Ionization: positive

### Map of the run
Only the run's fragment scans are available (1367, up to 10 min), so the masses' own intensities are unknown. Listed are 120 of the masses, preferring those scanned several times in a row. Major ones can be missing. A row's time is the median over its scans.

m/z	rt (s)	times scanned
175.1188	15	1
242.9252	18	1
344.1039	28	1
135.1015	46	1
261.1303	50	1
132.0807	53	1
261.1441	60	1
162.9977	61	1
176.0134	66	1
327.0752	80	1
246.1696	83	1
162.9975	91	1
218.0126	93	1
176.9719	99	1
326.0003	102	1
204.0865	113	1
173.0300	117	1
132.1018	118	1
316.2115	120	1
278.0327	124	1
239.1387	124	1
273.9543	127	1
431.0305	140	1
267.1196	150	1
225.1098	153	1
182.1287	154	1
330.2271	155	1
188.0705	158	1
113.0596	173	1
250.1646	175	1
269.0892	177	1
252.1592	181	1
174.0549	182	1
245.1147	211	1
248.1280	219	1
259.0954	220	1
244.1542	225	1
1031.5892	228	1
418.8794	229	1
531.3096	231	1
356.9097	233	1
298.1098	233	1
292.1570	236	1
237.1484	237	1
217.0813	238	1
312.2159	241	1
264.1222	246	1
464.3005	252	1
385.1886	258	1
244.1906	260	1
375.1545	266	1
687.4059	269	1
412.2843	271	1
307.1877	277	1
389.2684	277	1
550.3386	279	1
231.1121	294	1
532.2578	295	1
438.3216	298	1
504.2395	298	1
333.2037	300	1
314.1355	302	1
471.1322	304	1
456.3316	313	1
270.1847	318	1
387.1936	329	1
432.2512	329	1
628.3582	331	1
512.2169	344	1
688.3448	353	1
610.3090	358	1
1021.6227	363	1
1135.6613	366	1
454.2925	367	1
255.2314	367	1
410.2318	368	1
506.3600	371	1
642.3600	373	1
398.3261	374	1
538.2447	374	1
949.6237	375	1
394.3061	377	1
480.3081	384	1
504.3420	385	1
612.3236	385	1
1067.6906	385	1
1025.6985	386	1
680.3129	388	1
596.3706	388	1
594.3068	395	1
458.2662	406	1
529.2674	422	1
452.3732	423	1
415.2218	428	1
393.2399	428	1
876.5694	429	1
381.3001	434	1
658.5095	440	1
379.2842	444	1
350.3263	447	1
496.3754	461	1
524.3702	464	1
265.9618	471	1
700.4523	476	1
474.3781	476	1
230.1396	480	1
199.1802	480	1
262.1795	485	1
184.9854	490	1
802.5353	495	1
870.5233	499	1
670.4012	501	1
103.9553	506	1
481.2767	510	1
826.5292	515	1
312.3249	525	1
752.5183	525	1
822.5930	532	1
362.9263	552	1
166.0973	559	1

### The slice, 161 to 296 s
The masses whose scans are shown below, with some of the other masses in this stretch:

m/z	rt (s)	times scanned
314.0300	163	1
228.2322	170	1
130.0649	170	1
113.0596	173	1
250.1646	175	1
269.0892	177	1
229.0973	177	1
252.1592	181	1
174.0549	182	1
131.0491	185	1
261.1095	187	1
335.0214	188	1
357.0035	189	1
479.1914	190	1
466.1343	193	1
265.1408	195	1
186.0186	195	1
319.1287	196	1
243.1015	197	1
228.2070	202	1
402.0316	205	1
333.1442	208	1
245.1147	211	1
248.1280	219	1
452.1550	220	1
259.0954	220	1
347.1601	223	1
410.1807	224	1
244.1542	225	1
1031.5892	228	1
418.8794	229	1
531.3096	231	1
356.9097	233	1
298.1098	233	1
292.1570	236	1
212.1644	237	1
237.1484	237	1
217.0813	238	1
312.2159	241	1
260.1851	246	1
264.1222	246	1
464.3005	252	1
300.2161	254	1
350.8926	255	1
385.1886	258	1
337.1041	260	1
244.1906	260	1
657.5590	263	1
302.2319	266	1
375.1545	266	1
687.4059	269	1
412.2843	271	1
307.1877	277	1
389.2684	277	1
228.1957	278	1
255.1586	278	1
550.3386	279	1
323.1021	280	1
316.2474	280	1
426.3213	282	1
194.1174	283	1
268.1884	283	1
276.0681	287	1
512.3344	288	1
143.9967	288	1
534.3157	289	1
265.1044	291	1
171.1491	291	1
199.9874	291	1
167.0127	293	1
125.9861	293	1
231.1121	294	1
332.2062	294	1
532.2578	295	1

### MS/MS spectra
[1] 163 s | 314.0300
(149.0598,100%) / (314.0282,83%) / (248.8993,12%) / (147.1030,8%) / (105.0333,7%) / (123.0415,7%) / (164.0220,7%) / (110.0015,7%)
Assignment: Likely inorganic or metal-containing ion. A better scan would help confirm this.

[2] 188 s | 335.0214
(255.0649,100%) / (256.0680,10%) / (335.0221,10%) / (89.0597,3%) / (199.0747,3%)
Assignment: Likely formula C15H10O7S ([M+H]+, ion C15H11O7S+).
Ranked candidates for C15H10O7S [M+H]+:
- Daidzein 4'-sulfate, O=c1c(-c2ccc(OS(=O)(=O)O)cc2)coc2cc(O)ccc12, p=19%
- [3-(4-hydroxyphenyl)-4-oxochromen-7-yl] hydrogen sulfate, O=c1c(-c2ccc(O)cc2)coc2cc(OS(=O)(=O)O)ccc12, p=6%
- something else, p=75%
Peaks:
- m/z 335.0221 C15H11O7S+ precursor
- m/z 255.0649 C15H11O4+ (loss of SO3)

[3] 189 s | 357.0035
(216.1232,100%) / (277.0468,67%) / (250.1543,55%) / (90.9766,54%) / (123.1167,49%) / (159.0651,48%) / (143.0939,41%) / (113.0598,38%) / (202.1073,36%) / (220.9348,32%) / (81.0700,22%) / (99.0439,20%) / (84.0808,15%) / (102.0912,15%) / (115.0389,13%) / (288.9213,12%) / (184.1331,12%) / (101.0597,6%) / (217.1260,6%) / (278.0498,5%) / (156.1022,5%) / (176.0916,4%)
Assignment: Comes out with scan 2, and the two masses fit one molecule, C15H10O7S, as [M+H]+ there and [M+Na]+ here. Going by this scan only: Neutral losses: SO3 to 277.0468. By mass alone: 123.1167 C9H15+, 115.0389 C5H7O3+, 113.0598 C6H9O2+, 102.0912 C5H12NO+, 101.0597 C5H9O2+, 99.0439 C5H7O2+, 84.0808 C5H10N+, 81.0700 C6H9+. Possible markers: 84.0808 (lysine or pipecolate immonium).

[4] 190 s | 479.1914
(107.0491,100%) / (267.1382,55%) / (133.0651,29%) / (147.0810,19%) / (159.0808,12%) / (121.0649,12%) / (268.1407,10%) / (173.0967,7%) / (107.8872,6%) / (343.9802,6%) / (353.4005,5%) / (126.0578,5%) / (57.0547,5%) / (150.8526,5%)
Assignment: Likely formula C24H30O10 ([M+H]+, ion C24H31O10+).
Ranked candidates for C24H30O10 [M+H]+:
- Enterodiol glucuronide, O=C(O)C1OC(Oc2cccc(CC(CO)C(CO)Cc3cccc(O)c3)c2)C(O)C(O)C1O, p=11%
- something else, p=89%
Peaks:
- m/z 267.1382 C18H19O2+
- m/z 173.0967 C12H13O+
- m/z 159.0808 C11H11O+
- m/z 147.0810 C10H11O+
- m/z 133.0651 C9H9O+
- m/z 121.0649 C8H9O+
- m/z 107.0491 C7H7O+

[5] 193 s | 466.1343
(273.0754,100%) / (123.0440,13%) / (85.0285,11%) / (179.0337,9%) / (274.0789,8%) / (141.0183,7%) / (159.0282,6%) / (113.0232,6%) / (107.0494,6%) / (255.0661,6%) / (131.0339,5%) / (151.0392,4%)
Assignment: Likely formula C21H20O11 ([M+NH4]+, ion C21H24NO11+).
Peaks:
- m/z 273.0754 C15H13O5+
- m/z 255.0661 C15H11O4+
- m/z 179.0337 C9H7O4+
- m/z 159.0282 C6H7O5+
- m/z 141.0183 C6H5O4+
- m/z 131.0339 C5H7O4+
- m/z 123.0440 C7H7O2+
- m/z 113.0232 C5H5O3+
- m/z 107.0494 C7H7O+
- m/z 85.0285 C4H5O2+

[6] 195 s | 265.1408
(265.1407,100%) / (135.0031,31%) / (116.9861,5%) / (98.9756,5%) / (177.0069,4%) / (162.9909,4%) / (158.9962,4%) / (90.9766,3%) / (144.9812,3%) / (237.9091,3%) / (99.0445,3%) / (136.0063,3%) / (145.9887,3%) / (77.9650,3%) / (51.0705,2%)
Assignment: Composition C13H22NaO4+; not identified further. Another ion of the same compound would help confirm this.

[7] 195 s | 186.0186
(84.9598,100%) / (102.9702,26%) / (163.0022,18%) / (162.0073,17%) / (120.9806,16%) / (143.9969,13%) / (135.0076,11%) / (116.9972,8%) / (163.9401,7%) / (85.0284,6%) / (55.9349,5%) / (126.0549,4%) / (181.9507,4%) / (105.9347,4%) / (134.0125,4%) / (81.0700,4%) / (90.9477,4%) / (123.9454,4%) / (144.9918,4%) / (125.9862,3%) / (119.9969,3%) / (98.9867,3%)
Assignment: Reads as calcium adduct ion (CaC4H8N3O3+).

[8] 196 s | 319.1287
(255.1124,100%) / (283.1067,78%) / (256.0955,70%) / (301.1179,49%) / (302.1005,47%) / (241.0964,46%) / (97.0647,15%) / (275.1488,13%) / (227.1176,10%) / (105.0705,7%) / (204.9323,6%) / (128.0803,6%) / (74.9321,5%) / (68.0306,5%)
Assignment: Likely formula C16H18N2O5 ([M+H]+, ion C16H19N2O5+).
Ranked candidates for C16H18N2O5 [M+H]+:
- C=CC1=C(C)C(=O)NC1=CC1(O)NC(=O)C(CCC(=O)O)=C1C, p=16%
- C=CC1=C(C)C(=O)NC1(O)C=C1NC(=O)C(CCC(=O)O)=C1C, p=15%
- C=CC1=C(C)C(O)(C=C2NC(=O)C(CCC(=O)O)=C2C)NC1=O, p=12%
- C=CC1=C(C)C(=CC2(O)NC(=O)C(CCC(=O)O)=C2C)NC1=O, p=12%
- something else, p=45%
Peaks:
- m/z 301.1179 C16H17N2O4+ (loss of H2O)
- m/z 283.1067 C16H15N2O3+ (loss of 2 H2O)
- m/z 255.1124 C15H15N2O2+ (loss of CH2O2 + H2O)
- m/z 241.0964 C14H13N2O2+ (loss of C2H6O3)
- m/z 227.1176 C14H15N2O+ (loss of C2H4O4)
- m/z 105.0705 C8H9+
- m/z 97.0647 C6H9O+

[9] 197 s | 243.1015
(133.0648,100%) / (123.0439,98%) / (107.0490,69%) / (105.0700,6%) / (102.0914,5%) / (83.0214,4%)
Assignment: Composition C15H15O3+; not identified further.
Peaks:
- m/z 133.0648 C9H9O+
- m/z 123.0439 C7H7O2+
- m/z 107.0490 C7H7O+
- m/z 105.0700 C8H9+

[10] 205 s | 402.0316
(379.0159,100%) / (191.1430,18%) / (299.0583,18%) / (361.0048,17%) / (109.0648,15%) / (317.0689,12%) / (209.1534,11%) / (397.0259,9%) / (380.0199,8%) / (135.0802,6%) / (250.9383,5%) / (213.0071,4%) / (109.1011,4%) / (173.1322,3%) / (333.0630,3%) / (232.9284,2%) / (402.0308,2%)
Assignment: By mass alone: 135.0802 C9H11O+, 109.0648 C7H9O+.

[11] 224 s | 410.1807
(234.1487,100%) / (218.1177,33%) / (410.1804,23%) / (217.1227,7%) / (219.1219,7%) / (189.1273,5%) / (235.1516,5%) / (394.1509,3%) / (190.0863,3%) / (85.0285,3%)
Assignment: Ion formula probably C20H28NO8+.
Peaks:
- m/z 410.1804 C20H28NO8+ precursor
- m/z 234.1487 C14H20NO2+
- m/z 218.1177 C13H16NO2+
- m/z 217.1227 C14H17O2+
- m/z 189.1273 C13H17O+

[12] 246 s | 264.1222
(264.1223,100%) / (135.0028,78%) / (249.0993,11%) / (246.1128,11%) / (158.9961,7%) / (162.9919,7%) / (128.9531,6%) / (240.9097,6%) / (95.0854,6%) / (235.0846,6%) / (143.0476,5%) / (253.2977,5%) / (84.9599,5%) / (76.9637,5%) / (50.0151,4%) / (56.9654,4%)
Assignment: Neutral losses: H2O to 246.1128. By mass alone: 95.0854 C7H11+.

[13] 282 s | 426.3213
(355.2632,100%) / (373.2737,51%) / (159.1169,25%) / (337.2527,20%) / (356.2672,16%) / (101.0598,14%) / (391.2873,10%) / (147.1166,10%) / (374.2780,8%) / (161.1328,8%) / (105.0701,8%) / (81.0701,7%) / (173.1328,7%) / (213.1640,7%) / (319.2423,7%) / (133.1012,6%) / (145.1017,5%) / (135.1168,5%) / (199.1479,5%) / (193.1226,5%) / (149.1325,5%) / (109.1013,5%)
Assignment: Likely Muricholic acid, CC(CCC(=O)O)C1CCC2C3C(O)C(O)C4CC(O)CCC4(C)C3CCC12C (C24H40O5, [M+NH4]+). Class: Steroids and steroid derivatives.
Ranked candidates for C24H40O5 [M+NH4]+:
- Muricholic acid, CC(CCC(=O)O)C1CCC2C3C(O)C(O)C4CC(O)CCC4(C)C3CCC12C, p=72%
- CC(CCC(=O)O)C1CCC2C3C(O)CC4CC(O)CCC4(C)C3C(O)CC12C, p=5%
- something else, p=23%
Peaks:
- m/z 373.2737 C24H37O3+ (loss of 2 H2O + NH3)
- m/z 355.2632 C24H35O2+
- m/z 337.2527 C24H33O+
- m/z 213.1640 C16H21+
- m/z 199.1479 C15H19+
- m/z 193.1226 C12H17O2+
- m/z 173.1328 C13H17+
- m/z 161.1328 C12H17+
- m/z 159.1169 C12H15+
- m/z 149.1325 C11H17+
- m/z 147.1166 C11H15+
- m/z 145.1017 C11H13+
- m/z 135.1168 C10H15+
- m/z 133.1012 C10H13+
- m/z 109.1013 C8H13+
- m/z 105.0701 C8H9+
- m/z 101.0598 C5H9O2+
- m/z 81.0701 C6H9+

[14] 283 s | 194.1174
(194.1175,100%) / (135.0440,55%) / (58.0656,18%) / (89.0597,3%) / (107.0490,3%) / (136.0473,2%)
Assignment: [M]+ of C11H16NO2; best candidate, uncertain: (4-carboxyphenyl)methyl-trimethylazanium, C[N+](C)(C)Cc1ccc(C(=O)O)cc1.
Ranked candidates for C11H16NO2 [M]+:
- (4-carboxyphenyl)methyl-trimethylazanium, C[N+](C)(C)Cc1ccc(C(=O)O)cc1, p=58%
- (3-carboxyphenyl)methyl-trimethylazanium, C[N+](C)(C)Cc1cccc(C(=O)O)c1, p=6%
- something else, p=36%
Peaks:
- m/z 194.1175 C11H16NO2+ precursor
- m/z 135.0440 C8H7O2+ (loss of C3H9N)
- m/z 107.0490 C7H7O+ (loss of C4H9NO)
- m/z 58.0656 C3H8N+

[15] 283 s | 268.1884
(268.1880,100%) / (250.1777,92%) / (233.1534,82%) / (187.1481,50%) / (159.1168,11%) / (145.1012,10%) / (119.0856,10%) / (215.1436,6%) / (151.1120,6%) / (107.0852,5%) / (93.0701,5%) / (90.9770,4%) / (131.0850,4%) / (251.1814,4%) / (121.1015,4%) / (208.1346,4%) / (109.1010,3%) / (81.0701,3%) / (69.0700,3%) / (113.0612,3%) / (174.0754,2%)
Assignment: Neutral losses: H2O to 250.1777. By mass alone: 107.0852 C8H11+.

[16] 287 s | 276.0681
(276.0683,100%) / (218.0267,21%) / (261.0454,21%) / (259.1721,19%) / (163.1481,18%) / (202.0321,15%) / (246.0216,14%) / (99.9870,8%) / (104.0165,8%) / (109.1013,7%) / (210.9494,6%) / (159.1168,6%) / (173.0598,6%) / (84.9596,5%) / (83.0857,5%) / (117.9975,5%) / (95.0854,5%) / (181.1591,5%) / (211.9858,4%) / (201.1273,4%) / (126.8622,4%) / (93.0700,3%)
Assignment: Ion formula probably C14H14NO3S+. A better scan would help confirm this.

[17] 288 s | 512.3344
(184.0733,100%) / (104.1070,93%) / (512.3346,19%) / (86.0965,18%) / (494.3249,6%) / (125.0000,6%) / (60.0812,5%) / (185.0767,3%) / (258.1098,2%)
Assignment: A weak lead: LPC 16:0;O, C24H50NO8P, [M+H]+.
Peaks:
- m/z 512.3346 C24H51NO8P+ precursor
- m/z 494.3249 C24H49NO7P+ (loss of H2O)
- m/z 184.0733 C5H15NO4P+
- m/z 125.0000 C2H6O4P+
- m/z 104.1070 C5H14NO+
- m/z 86.0965 C5H12N+
- m/z 60.0812 C3H10N+

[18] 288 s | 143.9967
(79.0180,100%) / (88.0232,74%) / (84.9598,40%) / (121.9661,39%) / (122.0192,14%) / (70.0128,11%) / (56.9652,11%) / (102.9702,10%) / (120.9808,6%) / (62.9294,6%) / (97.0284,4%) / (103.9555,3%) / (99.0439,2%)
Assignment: Likely inorganic or metal-containing ion. A better scan would help confirm this.

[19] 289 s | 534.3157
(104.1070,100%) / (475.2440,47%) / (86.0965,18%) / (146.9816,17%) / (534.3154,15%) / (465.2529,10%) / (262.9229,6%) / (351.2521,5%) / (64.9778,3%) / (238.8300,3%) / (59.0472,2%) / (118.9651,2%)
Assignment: Elutes with scan 17, and the two masses fit one molecule, C24H50NO8P, as [M+H]+ there and [M+Na]+ here. A weak lead: LPC 16:0;O, C24H50NO8P, [M+Na]+.
Peaks:
- m/z 534.3154 C24H50NNaO8P+ precursor
- m/z 475.2440 C21H41NaO8P+ (loss of C3H9N)
- m/z 351.2521 C21H35O4+
- m/z 146.9816 C2H5NaO4P+
- m/z 104.1070 C5H14NO+
- m/z 86.0965 C5H12N+

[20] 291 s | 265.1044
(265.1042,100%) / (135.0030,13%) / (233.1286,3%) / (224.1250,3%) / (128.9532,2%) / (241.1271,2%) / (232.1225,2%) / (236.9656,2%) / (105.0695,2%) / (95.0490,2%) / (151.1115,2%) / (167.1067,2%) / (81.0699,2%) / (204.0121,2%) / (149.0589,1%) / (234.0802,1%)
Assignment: Ion formula probably C12H18NaO5+. Another ion of the same compound would help confirm this.

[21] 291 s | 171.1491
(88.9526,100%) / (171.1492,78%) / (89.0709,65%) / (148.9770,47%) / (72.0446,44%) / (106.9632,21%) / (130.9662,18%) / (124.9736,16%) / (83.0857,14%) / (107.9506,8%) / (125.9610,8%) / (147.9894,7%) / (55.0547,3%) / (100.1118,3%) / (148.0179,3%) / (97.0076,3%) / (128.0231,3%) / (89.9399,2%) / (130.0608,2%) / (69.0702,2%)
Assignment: Likely formula C9H18N2O ([M+H]+, ion C9H19N2O+). Some main peaks are unassigned, so the spectrum may be mixed.

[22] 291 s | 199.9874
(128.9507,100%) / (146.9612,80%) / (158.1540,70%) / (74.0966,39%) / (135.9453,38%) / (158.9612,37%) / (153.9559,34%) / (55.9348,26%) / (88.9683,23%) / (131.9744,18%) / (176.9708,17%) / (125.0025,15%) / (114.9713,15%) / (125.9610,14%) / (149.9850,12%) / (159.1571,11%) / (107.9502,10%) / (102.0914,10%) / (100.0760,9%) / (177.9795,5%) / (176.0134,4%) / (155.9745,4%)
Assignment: Likely inorganic or metal-containing ion.

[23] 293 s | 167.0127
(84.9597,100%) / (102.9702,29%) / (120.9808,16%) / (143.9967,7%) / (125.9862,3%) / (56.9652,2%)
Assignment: Likely inorganic or metal-containing ion.

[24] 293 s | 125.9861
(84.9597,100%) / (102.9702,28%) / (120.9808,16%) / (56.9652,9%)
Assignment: Reads as calcium adduct ion (CaC3H4NO2+).

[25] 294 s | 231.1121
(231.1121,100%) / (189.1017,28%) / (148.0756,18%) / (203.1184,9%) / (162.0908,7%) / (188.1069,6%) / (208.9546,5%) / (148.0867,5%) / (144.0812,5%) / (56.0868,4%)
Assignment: Composition C13H15N2O2+; not identified further.
Peaks:
- m/z 231.1121 C13H15N2O2+ precursor
- m/z 203.1184 C12H15N2O+ (loss of CO)
- m/z 189.1017 C11H13N2O+ (loss of C2H2O)
- m/z 188.1069 C12H14NO+ (loss of HNCO)
- m/z 162.0908 C10H12NO+ (loss of C3H3NO)
- m/z 148.0756 C9H10NO+ (loss of C4H5NO)
- m/z 144.0812 C10H10N+ (loss of C3H5NO2)

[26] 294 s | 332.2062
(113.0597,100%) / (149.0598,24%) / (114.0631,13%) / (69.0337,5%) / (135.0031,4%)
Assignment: Ion formula probably C16H30NO6+.
Ranked candidates for C16H26O6 [M+NH4]+:
- C=C(C)C(=O)OCCOCCCCOCCOC(=O)C(=C)C, p=38%
- something else, p=62%
Peaks:
- m/z 149.0598 C9H9O2+
- m/z 113.0597 C6H9O2+
- m/z 69.0337 C4H5O+

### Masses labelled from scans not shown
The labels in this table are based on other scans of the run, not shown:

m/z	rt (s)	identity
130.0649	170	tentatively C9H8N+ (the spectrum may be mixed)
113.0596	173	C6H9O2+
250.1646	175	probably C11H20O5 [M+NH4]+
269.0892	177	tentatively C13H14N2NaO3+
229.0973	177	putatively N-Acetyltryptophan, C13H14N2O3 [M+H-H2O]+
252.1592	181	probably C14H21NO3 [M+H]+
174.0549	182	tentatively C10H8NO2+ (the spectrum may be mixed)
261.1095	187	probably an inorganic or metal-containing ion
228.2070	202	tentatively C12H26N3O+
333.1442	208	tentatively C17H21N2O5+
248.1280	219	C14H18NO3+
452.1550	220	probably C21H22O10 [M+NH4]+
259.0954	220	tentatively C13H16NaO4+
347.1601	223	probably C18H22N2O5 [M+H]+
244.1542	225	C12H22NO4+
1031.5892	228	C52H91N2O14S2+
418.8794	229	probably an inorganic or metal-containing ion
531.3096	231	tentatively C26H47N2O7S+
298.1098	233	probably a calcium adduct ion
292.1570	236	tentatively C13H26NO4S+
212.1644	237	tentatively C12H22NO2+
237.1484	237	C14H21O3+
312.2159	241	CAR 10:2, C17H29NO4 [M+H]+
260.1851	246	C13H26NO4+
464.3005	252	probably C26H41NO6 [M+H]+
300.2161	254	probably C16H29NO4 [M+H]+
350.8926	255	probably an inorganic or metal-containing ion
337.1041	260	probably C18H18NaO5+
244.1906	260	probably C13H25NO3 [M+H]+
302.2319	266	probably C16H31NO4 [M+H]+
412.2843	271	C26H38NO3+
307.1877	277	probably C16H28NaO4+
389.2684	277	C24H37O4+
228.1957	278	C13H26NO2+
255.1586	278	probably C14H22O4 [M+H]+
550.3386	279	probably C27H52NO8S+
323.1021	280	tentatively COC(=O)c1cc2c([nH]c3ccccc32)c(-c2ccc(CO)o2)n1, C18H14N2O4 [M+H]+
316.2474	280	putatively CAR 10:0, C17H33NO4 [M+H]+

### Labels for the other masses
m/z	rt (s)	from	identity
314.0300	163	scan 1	probably an inorganic or metal-containing ion
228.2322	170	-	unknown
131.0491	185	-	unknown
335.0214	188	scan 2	probably C15H10O7S [M+H]+
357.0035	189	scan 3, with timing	probably [M+Na]+ of the molecule that gives 335.0214 (C15H10O7S)
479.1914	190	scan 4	probably C24H30O10 [M+H]+
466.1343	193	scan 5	probably C21H20O11 [M+NH4]+
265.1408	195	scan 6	probably C13H22NaO4+
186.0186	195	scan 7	probably a calcium adduct ion
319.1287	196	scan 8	probably C16H18N2O5 [M+H]+
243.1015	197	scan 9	C15H15O3+
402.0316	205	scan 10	unknown
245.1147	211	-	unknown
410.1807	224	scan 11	tentatively C20H28NO8+
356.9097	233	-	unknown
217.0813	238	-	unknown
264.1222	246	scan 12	unknown
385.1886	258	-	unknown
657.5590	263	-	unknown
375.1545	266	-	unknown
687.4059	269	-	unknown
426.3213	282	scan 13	likely Muricholic acid, C24H40O5 [M+NH4]+
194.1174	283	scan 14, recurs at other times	tentatively (4-carboxyphenyl)methyl-trimethylazanium, C11H16NO2 [M]+, usually a lab contaminant (perhaps background, or a peak's tail)
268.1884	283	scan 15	unknown
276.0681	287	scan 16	tentatively C14H14NO3S+
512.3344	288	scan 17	tentatively LPC 16:0;O, C24H50NO8P [M+H]+
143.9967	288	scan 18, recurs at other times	probably an inorganic or metal-containing ion (perhaps background, or a peak's tail)
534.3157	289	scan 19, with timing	probably [M+Na]+ of the molecule that gives 512.3344 (tentatively LPC 16:0;O)
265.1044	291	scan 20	tentatively C12H18NaO5+
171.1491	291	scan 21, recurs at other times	probably C9H18N2O [M+H]+ (the spectrum may be mixed) (perhaps background, or a peak's tail)
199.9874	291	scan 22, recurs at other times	probably an inorganic or metal-containing ion (perhaps background, or a peak's tail)
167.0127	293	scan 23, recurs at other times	probably an inorganic or metal-containing ion (perhaps background, or a peak's tail)
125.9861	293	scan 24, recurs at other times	probably a calcium adduct ion (perhaps background, or a peak's tail)
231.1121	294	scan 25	C13H15N2O2+
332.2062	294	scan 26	tentatively C16H30NO6+
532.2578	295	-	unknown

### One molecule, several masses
- At 188 s, 2 masses probably come from one molecule, C15H10O7S: 335.0214 [M+H]+ and 357.0035 [M+Na]+.
- At 288 s, 2 masses probably come from one molecule, tentatively LPC 16:0;O (C24H50NO8P): 512.3344 [M+H]+ and 534.3157 [M+Na]+.